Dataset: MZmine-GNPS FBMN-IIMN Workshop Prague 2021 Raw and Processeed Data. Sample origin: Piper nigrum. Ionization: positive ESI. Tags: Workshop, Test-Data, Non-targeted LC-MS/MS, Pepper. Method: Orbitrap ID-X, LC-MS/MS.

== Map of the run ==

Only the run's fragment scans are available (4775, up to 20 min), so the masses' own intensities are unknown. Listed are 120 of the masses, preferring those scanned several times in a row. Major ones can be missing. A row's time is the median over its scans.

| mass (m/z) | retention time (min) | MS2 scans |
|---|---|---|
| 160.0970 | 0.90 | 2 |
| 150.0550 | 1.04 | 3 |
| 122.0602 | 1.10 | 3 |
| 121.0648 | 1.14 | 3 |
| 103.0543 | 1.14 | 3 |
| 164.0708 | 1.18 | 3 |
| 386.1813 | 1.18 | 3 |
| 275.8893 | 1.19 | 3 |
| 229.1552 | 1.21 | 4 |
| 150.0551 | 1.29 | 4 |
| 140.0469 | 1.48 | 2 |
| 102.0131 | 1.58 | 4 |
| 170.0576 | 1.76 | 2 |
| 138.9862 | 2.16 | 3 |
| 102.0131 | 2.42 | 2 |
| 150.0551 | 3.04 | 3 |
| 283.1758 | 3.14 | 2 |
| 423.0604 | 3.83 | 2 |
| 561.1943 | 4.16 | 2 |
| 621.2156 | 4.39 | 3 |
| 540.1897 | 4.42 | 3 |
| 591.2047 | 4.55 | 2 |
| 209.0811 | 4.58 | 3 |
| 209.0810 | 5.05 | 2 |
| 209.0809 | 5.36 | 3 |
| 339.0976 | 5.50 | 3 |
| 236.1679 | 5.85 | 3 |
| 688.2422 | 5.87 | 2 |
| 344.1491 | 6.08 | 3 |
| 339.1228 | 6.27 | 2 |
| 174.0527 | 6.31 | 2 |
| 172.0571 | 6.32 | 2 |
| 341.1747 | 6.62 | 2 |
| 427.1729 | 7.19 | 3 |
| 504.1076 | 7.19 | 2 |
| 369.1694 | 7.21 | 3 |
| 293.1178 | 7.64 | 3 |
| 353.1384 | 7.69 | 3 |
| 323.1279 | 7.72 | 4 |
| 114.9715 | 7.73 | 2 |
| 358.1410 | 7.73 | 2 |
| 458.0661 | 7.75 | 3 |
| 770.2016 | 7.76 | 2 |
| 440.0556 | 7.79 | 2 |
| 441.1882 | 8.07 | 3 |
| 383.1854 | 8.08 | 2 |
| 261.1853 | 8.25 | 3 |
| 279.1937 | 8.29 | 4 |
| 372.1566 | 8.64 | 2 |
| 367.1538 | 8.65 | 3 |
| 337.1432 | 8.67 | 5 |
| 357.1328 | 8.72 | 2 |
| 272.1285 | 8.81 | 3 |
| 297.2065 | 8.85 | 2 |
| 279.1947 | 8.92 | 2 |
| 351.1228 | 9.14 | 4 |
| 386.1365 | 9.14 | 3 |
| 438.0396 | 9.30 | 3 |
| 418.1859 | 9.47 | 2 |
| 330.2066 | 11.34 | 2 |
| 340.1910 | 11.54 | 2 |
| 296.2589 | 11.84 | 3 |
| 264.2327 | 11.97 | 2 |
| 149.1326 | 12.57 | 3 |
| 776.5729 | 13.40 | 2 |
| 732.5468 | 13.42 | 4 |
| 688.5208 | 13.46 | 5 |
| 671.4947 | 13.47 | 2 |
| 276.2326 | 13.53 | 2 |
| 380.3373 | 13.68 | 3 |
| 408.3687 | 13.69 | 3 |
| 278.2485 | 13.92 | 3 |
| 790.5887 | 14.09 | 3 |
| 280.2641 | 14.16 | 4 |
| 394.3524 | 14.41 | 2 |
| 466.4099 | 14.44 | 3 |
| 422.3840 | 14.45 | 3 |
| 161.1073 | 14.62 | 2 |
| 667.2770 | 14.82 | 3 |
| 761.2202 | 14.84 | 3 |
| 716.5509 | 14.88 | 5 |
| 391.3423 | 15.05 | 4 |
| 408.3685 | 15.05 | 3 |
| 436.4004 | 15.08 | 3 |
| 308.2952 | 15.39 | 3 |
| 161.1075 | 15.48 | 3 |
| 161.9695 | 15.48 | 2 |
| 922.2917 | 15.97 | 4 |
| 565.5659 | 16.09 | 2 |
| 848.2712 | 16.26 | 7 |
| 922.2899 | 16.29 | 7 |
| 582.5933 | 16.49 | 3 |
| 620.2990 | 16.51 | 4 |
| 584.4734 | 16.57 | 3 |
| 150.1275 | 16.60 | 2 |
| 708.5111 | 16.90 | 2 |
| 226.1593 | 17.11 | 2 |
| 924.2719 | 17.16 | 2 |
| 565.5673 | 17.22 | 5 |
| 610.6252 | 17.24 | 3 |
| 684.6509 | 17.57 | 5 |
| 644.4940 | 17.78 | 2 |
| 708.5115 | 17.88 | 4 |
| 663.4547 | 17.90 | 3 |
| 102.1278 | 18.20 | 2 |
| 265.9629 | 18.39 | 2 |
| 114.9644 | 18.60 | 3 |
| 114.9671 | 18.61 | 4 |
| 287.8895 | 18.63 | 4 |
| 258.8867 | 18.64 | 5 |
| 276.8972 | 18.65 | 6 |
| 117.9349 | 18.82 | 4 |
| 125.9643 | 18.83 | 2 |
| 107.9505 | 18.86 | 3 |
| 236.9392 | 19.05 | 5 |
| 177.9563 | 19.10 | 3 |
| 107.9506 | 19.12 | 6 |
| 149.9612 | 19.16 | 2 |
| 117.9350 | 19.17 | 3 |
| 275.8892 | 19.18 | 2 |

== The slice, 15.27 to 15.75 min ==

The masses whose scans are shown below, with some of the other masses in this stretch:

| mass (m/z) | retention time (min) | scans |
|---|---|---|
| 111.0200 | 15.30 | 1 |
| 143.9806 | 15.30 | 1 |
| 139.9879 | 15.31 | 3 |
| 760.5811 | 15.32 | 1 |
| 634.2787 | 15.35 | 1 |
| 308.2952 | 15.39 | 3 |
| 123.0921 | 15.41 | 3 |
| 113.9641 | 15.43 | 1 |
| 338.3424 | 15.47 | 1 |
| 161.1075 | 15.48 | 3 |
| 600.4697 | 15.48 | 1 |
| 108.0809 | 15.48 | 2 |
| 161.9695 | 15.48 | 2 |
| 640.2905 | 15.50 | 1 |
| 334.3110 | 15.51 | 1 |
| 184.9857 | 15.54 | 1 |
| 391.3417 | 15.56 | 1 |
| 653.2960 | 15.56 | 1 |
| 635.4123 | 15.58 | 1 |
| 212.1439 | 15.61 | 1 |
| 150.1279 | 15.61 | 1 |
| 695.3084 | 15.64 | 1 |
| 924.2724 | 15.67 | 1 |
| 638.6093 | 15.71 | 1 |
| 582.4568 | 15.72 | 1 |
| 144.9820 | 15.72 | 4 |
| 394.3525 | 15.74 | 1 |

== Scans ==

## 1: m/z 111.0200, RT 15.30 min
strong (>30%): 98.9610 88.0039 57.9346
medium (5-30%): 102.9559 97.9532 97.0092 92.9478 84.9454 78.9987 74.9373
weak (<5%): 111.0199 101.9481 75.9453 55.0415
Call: Reads as inorganic or metal-containing ion.

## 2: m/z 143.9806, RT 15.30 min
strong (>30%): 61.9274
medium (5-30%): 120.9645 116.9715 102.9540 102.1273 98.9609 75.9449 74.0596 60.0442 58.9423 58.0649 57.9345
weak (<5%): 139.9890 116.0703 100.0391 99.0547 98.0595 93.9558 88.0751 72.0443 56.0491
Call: Reads as inorganic or metal-containing ion.

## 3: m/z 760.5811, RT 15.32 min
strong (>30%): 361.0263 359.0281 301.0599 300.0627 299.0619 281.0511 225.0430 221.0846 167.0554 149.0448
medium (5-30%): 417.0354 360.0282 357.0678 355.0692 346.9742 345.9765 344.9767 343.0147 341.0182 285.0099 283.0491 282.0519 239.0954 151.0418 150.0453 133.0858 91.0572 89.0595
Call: Small ions: 133.0858 C6H13O3+, 89.0595 C4H9O2+. Possible markers: 89.0595 (polyethylene glycol unit).

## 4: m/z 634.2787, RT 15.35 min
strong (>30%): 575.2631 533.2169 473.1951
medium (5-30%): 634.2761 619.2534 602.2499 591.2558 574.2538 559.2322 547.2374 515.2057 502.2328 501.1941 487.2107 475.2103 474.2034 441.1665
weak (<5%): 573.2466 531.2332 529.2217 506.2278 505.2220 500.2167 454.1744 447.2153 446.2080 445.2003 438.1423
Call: Precursor loses CH4O to 602.2499, C2H4O2 to 574.2538.

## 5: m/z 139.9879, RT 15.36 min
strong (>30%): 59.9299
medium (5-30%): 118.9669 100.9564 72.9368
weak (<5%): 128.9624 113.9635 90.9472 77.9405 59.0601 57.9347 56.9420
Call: Reads as inorganic or metal-containing ion.

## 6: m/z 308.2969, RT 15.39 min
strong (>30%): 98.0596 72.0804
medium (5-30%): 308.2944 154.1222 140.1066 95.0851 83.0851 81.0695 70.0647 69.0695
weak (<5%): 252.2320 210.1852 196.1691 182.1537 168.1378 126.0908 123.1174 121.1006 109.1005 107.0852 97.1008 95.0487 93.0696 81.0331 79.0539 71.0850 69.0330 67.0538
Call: Tentatively the lipid FA 16:1 amide of pyrrolidine (C20H37NO, [M+H]+).
Annotated peaks: m/z 67.0538 C5H7+ | m/z 69.0695 C5H9+ | m/z 70.0647 C4H8N+ | m/z 72.0804 C4H10N+ | m/z 81.0695 C6H9+ | m/z 83.0851 C6H11+ | m/z 95.0851 C7H11+ | m/z 98.0596 C5H8NO+ | m/z 126.0908 C7H12NO+ | m/z 140.1066 C8H14NO+ | m/z 154.1222 C9H16NO+ | m/z 168.1378 C10H18NO+ | m/z 308.2944 precursor

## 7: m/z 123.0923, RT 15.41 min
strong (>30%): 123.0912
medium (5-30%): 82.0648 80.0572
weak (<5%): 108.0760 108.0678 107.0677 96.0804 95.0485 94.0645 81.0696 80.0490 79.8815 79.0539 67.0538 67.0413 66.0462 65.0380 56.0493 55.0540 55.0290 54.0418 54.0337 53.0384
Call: Formula C7H10N2, ion [M+H]+. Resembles 2,3,5-Trimethylpyrazine (Cc1cnc(C)c(C)n1) but not peak for peak; possibly an isomer. Class: Organoheterocyclic compounds > Diazines.
Annotated peaks: m/z 53.0384 C4H5+ | m/z 54.0337 C3H4N+ | m/z 55.0540 C4H7+ | m/z 56.0493 C3H6N+ | m/z 80.0490 C5H6N+ | m/z 82.0648 C5H8N+ | m/z 96.0804 C6H10N+ | m/z 108.0678 C6H8N2+• | m/z 123.0912 precursor

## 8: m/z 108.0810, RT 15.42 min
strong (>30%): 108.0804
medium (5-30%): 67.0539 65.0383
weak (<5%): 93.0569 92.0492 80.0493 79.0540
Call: Composition C7H10N+; not identified further. Class: Pyridines and derivatives.
Annotated peaks: m/z 65.0383 C5H5+ | m/z 67.0539 C5H7+ | m/z 79.0540 C6H7+ | m/z 80.0493 C5H6N+ | m/z 92.0492 C6H6N+ | m/z 93.0569 C6H7N+• | m/z 108.0804 precursor

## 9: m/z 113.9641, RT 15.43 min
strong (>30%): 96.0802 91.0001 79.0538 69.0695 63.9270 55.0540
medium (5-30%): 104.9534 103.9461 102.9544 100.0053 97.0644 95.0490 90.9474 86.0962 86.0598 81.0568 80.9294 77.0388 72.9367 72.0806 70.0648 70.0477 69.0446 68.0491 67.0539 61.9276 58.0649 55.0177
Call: No confident match or formula.

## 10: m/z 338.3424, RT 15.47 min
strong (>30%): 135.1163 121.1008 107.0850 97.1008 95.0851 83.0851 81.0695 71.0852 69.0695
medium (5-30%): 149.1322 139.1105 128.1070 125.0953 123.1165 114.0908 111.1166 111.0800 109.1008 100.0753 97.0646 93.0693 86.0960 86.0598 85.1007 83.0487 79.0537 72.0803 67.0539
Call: Lipid FA 22:1 amide (C22H43NO, [M+H]+), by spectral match. The chain is known only by its carbons and double bonds. (fatty acid amide).
Annotated peaks: m/z 67.0539 C5H7+ | m/z 69.0695 C5H9+ | m/z 71.0852 C5H11+ | m/z 81.0695 C6H9+ | m/z 83.0851 C6H11+ | m/z 85.1007 C6H13+ | m/z 86.0598 C4H8NO+ | m/z 93.0693 C7H9+ | m/z 95.0851 C7H11+ | m/z 97.0646 C6H9O+ | m/z 97.1008 C7H13+ | m/z 100.0753 C5H10NO+ | m/z 107.0850 C8H11+ | m/z 109.1008 C8H13+ | m/z 111.0800 C7H11O+ | m/z 111.1166 C8H15+ | m/z 114.0908 C6H12NO+ | m/z 121.1008 C9H13+ | m/z 123.1165 C9H15+ | m/z 125.0953 C8H13O+ | m/z 128.1070 C7H14NO+ | m/z 135.1163 C10H15+ | m/z 139.1105 C9H15O+ | m/z 149.1322 C11H17+

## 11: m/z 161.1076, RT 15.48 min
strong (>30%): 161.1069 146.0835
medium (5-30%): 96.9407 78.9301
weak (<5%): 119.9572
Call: Composition C10H13N2+; not identified further.
Annotated peaks: m/z 146.0835 C9H10N2+• | m/z 161.1069 precursor

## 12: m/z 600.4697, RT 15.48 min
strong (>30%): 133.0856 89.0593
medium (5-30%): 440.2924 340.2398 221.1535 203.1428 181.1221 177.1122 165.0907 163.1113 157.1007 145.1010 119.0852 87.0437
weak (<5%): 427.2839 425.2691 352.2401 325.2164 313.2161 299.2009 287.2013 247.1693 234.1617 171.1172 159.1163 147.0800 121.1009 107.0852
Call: Likely Polidocanol, CCCCCCCCCCCCOCCOCCOCCOCCOCCOCCOCCOCCOCCO or a close isomer (C30H62O10, [M+NH4]+).
Annotated peaks: m/z 87.0437 C4H7O2+ | m/z 89.0593 C4H9O2+ | m/z 119.0852 C9H11+ | m/z 121.1009 C9H13+ | m/z 133.0856 C6H13O3+ | m/z 145.1010 C11H13+ | m/z 157.1007 C12H13+ | m/z 159.1163 C12H15+ | m/z 163.1113 C11H15O+ | m/z 165.0907 C10H13O2+ | m/z 177.1122 C8H17O4+ | m/z 181.1221 C11H17O2+ | m/z 203.1428 C14H19O+ | m/z 221.1535 C14H21O2+ | m/z 247.1693 C16H23O2+ | m/z 325.2164 C22H29O2+

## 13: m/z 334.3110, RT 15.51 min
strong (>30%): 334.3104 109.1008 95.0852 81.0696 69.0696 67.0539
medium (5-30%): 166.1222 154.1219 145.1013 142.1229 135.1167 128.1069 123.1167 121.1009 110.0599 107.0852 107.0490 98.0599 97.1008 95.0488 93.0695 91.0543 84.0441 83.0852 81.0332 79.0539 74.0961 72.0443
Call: Composition C22H40NO+; not identified further. Class: Fatty Acyls.
Annotated peaks: m/z 67.0539 C5H7+ | m/z 69.0696 C5H9+ | m/z 72.0443 C3H6NO+ | m/z 74.0961 C4H12N+ | m/z 79.0539 C6H7+ | m/z 81.0332 C5H5O+ | m/z 81.0696 C6H9+ | m/z 83.0852 C6H11+ | m/z 84.0441 C4H6NO+ | m/z 91.0543 C7H7+ | m/z 93.0695 C7H9+ | m/z 95.0488 C6H7O+ | m/z 95.0852 C7H11+ | m/z 97.1008 C7H13+ | m/z 98.0599 C5H8NO+ | m/z 107.0490 C7H7O+ | m/z 107.0852 C8H11+ | m/z 109.1008 C8H13+ | m/z 110.0599 C6H8NO+ | m/z 121.1009 C9H13+ | m/z 123.1167 C9H15+ | m/z 128.1069 C7H14NO+ | m/z 135.1167 C10H15+ | m/z 142.1229 C8H16NO+ | m/z 145.1013 C11H13+ | m/z 154.1219 C9H16NO+ | m/z 166.1222 C10H16NO+ | m/z 334.3104 precursor

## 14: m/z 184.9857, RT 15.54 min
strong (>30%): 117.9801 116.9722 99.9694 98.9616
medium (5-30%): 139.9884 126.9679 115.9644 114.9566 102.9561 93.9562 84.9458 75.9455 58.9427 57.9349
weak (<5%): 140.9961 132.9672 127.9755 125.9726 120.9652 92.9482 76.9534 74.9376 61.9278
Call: Reads as inorganic or metal-containing ion.

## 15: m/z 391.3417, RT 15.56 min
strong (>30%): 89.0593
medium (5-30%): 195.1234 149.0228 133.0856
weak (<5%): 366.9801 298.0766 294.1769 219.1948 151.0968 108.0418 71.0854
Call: Tentatively 2-[2-[2-(2-tetradecoxyethoxy)ethoxy]ethoxy]ethanol, CCCCCCCCCCCCCCOCCOCCOCCOCCO or a related isomer (C22H46O5, [M+H]+). Class: Organooxygen compounds.
Annotated peaks: m/z 151.0968 C6H15O4+

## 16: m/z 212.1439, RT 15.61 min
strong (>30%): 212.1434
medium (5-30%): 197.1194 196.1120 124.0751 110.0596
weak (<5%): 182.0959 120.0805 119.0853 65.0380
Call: Ion formula probably C15H18N+.
Annotated peaks: m/z 65.0380 C5H5+ | m/z 119.0853 C9H11+ | m/z 120.0805 C8H10N+ | m/z 182.0959 C13H12N+ | m/z 196.1120 C14H14N+ | m/z 197.1194 C14H15N+• | m/z 212.1434 precursor

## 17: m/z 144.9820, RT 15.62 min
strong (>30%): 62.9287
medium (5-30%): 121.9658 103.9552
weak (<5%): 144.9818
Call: Reads as inorganic or metal-containing ion.

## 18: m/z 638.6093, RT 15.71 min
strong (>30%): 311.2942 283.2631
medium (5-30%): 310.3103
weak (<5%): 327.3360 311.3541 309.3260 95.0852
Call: Composition C40H80NO4+; not identified further.
Annotated peaks: m/z 283.2631 C18H35O2+ | m/z 310.3103 C20H40NO+ | m/z 311.2942 C20H39O2+

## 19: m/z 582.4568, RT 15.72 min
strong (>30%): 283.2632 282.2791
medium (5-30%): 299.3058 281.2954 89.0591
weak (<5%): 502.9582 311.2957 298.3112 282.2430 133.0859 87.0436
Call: Composition C30H64NO9+; not identified further. Class: Fatty Acyls.
Annotated peaks: m/z 87.0436 C4H7O2+ | m/z 89.0591 C4H9O2+ | m/z 282.2791 C18H36NO+ | m/z 283.2632 C18H35O2+

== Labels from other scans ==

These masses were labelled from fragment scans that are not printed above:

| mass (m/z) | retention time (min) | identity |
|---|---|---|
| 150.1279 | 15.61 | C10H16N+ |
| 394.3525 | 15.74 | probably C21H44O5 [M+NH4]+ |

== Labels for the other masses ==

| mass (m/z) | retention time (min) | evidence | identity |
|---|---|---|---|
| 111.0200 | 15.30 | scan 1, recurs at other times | probably an inorganic or metal-containing ion (perhaps background, or a peak's tail) |
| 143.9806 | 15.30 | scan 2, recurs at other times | probably an inorganic or metal-containing ion (perhaps background, or a peak's tail) |
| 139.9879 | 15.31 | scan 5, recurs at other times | probably an inorganic or metal-containing ion (perhaps background, or a peak's tail) |
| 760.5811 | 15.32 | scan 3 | unknown |
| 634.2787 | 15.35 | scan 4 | unknown |
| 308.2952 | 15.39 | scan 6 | tentatively FA 16:1 amide of pyrrolidine, C20H37NO [M+H]+ |
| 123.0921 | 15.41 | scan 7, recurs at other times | tentatively 2,3,5-Trimethylpyrazine or an isomer, C7H10N2 [M+H]+ (perhaps background, or a peak's tail) |
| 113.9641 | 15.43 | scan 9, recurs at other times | unknown (perhaps background, or a peak's tail) |
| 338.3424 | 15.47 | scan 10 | putatively FA 22:1 amide, C22H43NO [M+H]+, usually a lab contaminant |
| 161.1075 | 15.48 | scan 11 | C10H13N2+ |
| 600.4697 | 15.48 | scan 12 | likely Polidocanol or an isomer, C30H62O10 [M+NH4]+, usually a lab contaminant |
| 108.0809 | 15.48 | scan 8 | C7H10N+ |
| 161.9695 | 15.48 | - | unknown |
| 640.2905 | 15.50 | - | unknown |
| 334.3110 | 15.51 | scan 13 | C22H40NO+ |
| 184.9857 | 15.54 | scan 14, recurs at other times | probably an inorganic or metal-containing ion (perhaps background, or a peak's tail) |
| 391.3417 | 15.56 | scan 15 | tentatively 2-[2-[2-(2-tetradecoxyethoxy)ethoxy]ethoxy]ethanol or an isomer, C22H46O5 [M+H]+, usually a lab contaminant |
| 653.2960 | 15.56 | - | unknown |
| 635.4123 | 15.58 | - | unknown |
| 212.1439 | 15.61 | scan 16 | tentatively C15H18N+ |
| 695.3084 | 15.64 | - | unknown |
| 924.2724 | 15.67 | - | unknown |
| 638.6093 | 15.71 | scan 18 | C40H80NO4+ |
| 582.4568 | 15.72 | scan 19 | C30H64NO9+ |
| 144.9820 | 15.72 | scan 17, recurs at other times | probably an inorganic or metal-containing ion (perhaps background, or a peak's tail) |